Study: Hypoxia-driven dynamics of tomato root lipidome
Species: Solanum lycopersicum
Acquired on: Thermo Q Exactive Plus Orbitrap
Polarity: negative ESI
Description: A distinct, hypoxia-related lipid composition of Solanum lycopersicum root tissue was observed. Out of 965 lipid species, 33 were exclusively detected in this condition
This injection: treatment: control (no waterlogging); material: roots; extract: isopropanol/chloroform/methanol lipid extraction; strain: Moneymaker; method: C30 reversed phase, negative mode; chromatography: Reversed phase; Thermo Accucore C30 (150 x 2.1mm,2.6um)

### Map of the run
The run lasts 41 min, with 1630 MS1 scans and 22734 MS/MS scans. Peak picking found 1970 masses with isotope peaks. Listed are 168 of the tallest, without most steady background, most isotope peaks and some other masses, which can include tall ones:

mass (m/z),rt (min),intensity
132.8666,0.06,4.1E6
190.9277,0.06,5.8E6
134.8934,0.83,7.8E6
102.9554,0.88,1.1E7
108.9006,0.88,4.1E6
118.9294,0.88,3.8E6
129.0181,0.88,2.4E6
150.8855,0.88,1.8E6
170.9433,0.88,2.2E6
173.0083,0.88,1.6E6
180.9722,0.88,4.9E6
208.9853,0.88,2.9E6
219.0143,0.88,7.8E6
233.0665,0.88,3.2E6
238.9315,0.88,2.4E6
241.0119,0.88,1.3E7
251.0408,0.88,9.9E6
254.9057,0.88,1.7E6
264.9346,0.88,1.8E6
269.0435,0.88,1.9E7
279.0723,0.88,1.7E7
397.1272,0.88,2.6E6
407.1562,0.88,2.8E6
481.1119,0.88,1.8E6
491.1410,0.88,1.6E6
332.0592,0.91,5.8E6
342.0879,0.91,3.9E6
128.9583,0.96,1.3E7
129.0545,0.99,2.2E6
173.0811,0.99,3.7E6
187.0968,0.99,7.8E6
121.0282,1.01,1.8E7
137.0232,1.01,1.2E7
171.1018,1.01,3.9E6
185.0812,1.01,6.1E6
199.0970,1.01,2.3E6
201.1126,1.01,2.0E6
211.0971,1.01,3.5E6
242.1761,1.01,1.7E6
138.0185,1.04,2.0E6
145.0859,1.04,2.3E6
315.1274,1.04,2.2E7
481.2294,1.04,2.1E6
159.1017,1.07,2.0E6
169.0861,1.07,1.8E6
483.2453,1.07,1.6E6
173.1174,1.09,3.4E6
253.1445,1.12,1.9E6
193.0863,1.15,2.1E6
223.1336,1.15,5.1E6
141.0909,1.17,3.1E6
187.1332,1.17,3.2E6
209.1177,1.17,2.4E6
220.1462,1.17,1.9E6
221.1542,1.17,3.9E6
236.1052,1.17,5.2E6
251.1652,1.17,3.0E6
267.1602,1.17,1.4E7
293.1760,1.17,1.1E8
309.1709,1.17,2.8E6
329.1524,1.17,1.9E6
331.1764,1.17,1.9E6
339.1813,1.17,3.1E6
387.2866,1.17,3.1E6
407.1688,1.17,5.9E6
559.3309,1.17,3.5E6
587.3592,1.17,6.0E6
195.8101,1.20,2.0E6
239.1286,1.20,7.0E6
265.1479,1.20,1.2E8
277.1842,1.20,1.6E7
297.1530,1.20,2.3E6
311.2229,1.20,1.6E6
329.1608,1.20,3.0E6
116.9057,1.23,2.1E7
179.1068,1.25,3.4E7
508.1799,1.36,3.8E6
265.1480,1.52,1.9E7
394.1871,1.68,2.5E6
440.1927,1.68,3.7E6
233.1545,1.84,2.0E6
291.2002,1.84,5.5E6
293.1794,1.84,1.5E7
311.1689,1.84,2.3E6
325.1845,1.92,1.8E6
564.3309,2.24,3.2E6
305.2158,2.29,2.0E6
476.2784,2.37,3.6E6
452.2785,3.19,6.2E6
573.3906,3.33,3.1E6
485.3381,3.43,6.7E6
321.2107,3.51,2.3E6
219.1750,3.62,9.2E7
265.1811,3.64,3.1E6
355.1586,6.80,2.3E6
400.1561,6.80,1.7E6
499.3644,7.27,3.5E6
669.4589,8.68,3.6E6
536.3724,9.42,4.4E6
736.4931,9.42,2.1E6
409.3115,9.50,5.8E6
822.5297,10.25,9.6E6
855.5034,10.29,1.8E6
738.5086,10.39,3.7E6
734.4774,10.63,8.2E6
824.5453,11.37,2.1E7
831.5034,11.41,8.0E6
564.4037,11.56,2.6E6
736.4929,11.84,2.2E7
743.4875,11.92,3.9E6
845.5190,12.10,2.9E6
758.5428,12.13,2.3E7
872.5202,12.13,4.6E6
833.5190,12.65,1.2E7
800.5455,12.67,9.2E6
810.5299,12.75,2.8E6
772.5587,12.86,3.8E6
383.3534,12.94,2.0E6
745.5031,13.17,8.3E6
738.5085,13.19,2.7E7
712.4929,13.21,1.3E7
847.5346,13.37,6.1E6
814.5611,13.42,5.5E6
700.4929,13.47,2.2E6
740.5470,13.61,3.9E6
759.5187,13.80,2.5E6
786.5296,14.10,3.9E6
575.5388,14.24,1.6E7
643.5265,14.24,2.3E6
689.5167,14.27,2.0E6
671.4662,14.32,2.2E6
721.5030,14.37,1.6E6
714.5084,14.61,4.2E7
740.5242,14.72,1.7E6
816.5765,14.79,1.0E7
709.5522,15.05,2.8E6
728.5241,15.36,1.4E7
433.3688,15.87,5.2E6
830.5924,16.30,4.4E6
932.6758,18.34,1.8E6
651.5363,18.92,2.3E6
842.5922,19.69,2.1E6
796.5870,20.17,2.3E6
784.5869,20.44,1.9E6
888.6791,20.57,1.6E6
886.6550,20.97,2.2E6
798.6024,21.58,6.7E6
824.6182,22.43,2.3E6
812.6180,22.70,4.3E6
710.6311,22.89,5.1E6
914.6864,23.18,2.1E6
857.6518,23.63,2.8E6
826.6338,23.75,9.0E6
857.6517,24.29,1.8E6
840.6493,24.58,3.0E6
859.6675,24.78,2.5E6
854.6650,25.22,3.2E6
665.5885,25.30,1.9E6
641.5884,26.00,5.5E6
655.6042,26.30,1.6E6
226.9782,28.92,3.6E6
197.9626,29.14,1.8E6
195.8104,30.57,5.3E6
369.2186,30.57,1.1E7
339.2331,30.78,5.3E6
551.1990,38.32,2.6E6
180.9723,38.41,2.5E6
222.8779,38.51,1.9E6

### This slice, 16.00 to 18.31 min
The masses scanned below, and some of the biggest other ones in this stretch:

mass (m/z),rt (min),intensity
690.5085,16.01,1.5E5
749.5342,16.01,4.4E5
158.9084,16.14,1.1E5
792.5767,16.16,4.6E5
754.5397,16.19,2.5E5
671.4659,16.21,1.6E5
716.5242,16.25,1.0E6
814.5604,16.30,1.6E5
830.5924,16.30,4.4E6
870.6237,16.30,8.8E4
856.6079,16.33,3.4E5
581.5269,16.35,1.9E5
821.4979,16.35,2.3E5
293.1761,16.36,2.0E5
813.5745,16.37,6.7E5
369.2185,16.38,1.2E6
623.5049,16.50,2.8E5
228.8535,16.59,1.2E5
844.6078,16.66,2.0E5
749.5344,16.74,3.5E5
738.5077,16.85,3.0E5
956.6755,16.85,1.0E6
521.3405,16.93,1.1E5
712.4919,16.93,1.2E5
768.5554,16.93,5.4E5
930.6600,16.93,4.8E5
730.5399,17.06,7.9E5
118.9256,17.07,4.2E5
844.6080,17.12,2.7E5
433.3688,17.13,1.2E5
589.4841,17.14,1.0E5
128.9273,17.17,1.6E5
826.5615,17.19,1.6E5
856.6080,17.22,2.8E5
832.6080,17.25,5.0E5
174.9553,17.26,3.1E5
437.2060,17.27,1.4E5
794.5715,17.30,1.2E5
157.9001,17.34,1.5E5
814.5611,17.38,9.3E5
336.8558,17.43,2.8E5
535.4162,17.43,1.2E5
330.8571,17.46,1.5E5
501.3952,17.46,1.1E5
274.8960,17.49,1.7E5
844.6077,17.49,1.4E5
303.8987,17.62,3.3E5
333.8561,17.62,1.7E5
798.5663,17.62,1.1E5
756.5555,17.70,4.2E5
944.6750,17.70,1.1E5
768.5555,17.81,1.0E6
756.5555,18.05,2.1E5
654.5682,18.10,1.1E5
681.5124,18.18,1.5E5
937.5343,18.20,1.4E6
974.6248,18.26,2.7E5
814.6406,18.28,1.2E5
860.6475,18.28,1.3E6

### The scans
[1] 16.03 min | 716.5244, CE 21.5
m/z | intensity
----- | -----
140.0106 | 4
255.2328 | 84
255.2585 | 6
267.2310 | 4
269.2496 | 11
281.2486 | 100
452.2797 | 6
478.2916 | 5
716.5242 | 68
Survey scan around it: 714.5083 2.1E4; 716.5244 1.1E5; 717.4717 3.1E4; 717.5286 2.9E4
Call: Lipid: PE 16:0_18:1 (C39H76NO8P, [M-H]-). Double-bond positions are not determined.

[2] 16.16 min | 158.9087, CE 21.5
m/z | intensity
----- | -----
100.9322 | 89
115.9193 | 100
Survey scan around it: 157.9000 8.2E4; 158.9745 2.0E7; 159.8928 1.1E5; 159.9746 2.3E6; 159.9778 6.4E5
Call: Likely inorganic or metal-containing ion. The spectrum may be mixed.

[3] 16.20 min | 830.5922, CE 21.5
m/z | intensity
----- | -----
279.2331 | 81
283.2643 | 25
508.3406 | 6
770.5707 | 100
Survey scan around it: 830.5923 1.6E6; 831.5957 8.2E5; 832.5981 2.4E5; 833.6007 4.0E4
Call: Lipid: PC 18:0_18:2 (C44H84NO8P, [M+HCOO]-).

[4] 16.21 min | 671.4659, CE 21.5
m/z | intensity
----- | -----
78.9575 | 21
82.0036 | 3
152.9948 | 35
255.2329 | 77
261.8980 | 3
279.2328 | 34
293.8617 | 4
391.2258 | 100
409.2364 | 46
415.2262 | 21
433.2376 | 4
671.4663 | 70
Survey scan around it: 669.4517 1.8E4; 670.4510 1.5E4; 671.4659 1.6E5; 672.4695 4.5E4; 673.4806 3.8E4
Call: Peaks explained: 409.2364 C19H38O7P-, 391.2258 C19H36O6P-, 255.2329 C16H31O2-. The fragments point to phosphatidic acid: PA 16:0_18:2, C37H69O8P, [M-H]-.

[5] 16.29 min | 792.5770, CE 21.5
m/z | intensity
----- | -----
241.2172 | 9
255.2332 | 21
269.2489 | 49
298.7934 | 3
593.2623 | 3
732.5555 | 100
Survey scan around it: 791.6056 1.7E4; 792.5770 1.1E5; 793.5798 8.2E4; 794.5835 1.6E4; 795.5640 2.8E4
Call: phosphatidylcholine; PC 16:0_17:0; C41H82NO8P; [M+HCOO]-. The spectrum gives chain length, not branching or attachment site.

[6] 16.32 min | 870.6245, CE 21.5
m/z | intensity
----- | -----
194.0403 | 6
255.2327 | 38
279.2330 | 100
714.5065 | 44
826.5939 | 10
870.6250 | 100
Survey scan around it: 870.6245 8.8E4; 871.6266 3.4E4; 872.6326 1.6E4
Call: Tentatively the lipid PS 42:2 (C48H90NO10P, [M-H]-).

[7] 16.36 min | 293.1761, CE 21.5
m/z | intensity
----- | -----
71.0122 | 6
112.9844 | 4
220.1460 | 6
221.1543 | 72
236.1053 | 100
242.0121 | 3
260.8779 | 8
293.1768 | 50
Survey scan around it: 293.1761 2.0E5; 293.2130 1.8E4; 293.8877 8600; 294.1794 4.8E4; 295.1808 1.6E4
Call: Likely formula C17H26O4 ([M-H]-, ion C17H25O4-).
Ranked candidates for C17H26O4 [M-H]-:
  CC(C)(C)C1=CC(O)(CCC(=O)O)C=C(C(C)(C)C)C1=O (0.37)
  CCOC(=O)C1=CC(O)(C(C)(C)C)C(=O)C(C(C)(C)C)=C1 (0.04)
  (3,5-ditert-butyl-4-hydroxyphenyl) 3-hydroxypropanoate, CC(C)(C)c1cc(OC(=O)CCO)cc(C(C)(C)C)c1O (0.04)
  none of these (0.55)

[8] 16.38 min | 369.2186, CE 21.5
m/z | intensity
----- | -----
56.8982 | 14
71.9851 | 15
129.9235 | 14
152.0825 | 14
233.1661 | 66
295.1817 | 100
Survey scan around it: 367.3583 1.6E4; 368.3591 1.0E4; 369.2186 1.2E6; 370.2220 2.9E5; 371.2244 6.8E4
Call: Best ion formula, uncertain: C22H29N2O3-.

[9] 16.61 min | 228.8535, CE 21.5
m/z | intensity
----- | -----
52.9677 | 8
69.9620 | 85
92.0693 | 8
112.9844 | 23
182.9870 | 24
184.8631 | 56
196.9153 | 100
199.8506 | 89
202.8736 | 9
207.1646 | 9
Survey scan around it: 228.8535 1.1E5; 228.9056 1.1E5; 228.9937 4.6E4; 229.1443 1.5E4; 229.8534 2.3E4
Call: Likely inorganic or metal-containing ion. The spectrum may be mixed.

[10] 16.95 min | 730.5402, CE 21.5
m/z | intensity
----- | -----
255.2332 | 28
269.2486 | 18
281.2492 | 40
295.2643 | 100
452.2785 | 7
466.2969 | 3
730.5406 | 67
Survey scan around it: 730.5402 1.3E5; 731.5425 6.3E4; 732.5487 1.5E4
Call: Assigned ions: 295.2643 C19H35O2-, 281.2492 C18H33O2-, 269.2486 C17H33O2-, 255.2332 C16H31O2-. Likely formula C40H78NO8P ([M-H]-, ion C40H77NO8P-).

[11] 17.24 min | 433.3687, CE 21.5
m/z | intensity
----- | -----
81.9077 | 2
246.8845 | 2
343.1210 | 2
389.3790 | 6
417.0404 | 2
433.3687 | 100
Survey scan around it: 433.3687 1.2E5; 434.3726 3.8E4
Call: Mass differences fit CO2 to 389.3790. Best ion formula, uncertain: C28H49O3-.

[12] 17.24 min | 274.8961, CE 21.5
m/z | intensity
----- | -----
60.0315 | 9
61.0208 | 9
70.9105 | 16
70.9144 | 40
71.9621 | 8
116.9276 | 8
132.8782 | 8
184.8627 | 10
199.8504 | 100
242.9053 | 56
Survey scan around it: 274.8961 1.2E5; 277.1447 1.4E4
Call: Likely inorganic or metal-containing ion.

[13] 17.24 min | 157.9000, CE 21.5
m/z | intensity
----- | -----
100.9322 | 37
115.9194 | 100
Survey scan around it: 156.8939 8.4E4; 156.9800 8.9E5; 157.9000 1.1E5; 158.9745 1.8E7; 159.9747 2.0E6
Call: Likely inorganic or metal-containing ion.

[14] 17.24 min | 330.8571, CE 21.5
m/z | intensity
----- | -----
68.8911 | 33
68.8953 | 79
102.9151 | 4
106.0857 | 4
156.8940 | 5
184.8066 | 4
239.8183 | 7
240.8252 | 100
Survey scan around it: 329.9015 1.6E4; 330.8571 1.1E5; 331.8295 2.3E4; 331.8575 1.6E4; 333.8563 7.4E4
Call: Likely inorganic or metal-containing ion.

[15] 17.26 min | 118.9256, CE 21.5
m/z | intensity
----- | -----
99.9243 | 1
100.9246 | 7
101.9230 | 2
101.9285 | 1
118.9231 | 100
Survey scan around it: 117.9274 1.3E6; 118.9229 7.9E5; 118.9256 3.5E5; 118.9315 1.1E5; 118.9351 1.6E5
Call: Likely inorganic or metal-containing ion.

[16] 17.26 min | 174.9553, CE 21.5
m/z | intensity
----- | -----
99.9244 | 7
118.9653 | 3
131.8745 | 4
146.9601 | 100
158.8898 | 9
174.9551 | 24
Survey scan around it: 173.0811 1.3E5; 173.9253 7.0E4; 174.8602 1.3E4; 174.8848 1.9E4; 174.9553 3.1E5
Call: Likely inorganic or metal-containing ion. A better scan would help confirm this.

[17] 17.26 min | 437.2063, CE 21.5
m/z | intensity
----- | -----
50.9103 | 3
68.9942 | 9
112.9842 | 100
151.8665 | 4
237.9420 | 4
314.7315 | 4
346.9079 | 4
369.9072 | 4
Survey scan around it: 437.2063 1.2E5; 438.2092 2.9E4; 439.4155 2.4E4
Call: Best ion formula, uncertain: C23H30N2NaO5-. This ion alone may not settle the call.

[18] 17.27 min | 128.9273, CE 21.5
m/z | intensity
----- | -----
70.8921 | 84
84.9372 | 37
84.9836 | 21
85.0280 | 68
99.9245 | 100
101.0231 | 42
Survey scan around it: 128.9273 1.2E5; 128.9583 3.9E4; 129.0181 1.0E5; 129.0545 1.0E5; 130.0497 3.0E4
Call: Likely inorganic or metal-containing ion. The spectrum may be mixed.

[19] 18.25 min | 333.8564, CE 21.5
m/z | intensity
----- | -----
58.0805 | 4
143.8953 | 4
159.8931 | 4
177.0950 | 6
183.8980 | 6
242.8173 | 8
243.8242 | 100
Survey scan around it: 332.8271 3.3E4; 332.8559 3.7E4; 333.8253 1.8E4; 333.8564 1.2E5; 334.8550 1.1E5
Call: Likely inorganic or metal-containing ion. A better scan would help confirm this.

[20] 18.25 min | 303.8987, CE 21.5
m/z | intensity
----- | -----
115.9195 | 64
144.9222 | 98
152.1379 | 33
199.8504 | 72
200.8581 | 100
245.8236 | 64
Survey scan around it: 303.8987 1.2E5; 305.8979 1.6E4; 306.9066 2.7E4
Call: Likely inorganic or metal-containing ion.

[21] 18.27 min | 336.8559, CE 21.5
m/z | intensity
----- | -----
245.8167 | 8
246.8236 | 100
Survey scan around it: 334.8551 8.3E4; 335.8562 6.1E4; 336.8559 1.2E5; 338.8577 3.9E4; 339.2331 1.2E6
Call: Likely inorganic or metal-containing ion. A better scan would help confirm this.

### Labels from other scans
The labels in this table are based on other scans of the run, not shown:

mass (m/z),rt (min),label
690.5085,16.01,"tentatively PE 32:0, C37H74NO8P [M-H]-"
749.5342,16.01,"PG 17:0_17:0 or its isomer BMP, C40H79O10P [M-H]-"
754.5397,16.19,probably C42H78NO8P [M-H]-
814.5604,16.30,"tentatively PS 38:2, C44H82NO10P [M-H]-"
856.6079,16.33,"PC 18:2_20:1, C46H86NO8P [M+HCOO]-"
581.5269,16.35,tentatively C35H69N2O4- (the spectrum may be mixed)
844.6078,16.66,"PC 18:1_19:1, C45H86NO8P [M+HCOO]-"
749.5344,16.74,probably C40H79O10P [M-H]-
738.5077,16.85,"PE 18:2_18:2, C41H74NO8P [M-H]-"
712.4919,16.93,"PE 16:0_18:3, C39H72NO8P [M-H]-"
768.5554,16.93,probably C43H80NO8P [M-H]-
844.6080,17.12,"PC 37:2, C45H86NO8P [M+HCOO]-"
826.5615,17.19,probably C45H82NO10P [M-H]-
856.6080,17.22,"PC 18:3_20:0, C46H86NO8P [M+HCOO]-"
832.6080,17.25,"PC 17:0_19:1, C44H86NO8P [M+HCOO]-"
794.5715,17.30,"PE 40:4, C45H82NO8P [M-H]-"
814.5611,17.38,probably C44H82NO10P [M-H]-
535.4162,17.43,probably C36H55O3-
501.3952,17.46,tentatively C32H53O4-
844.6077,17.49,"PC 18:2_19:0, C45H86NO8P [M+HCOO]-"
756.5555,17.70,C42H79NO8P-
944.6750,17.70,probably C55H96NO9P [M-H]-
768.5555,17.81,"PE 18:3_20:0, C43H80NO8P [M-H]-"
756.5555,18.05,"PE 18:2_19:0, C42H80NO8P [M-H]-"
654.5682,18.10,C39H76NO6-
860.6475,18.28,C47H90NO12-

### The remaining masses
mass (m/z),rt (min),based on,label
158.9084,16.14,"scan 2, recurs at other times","probably an inorganic or metal-containing ion (perhaps background, or a peak's tail)"
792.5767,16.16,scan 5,"PC 16:0_17:0, C41H82NO8P [M+HCOO]-"
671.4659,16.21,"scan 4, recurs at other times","PA 16:0_18:2, C37H69O8P [M-H]- (perhaps background, or a peak's tail)"
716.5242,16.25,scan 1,"PE 16:0_18:1, C39H76NO8P [M-H]-"
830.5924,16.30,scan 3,"PC 18:0_18:2, C44H84NO8P [M+HCOO]-"
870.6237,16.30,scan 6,"tentatively PS 42:2, C48H90NO10P [M-H]-"
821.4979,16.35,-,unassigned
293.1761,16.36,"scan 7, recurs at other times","probably C17H26O4 [M-H]- (perhaps background, or a peak's tail)"
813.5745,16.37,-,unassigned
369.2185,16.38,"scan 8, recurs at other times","tentatively C22H29N2O3- (perhaps background, or a peak's tail)"
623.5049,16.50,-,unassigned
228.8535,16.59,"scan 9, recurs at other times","probably an inorganic or metal-containing ion (perhaps background, or a peak's tail)"
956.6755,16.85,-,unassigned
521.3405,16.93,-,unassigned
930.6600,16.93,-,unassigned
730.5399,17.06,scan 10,probably C40H78NO8P [M-H]-
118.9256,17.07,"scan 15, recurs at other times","probably an inorganic or metal-containing ion (perhaps background, or a peak's tail)"
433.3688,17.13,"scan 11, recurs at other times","tentatively C28H49O3- (perhaps background, or a peak's tail)"
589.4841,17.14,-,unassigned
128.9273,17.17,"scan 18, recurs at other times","probably an inorganic or metal-containing ion (perhaps background, or a peak's tail)"
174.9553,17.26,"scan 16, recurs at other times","probably an inorganic or metal-containing ion (perhaps background, or a peak's tail)"
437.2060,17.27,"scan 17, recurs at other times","tentatively C23H30N2NaO5- (perhaps background, or a peak's tail)"
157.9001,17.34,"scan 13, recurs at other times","probably an inorganic or metal-containing ion (perhaps background, or a peak's tail)"
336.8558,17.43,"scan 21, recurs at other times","probably an inorganic or metal-containing ion (perhaps background, or a peak's tail)"
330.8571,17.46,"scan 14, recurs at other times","probably an inorganic or metal-containing ion (perhaps background, or a peak's tail)"
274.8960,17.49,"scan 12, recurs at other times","probably an inorganic or metal-containing ion (perhaps background, or a peak's tail)"
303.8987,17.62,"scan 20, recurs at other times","probably an inorganic or metal-containing ion (perhaps background, or a peak's tail)"
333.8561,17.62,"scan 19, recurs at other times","probably an inorganic or metal-containing ion (perhaps background, or a peak's tail)"
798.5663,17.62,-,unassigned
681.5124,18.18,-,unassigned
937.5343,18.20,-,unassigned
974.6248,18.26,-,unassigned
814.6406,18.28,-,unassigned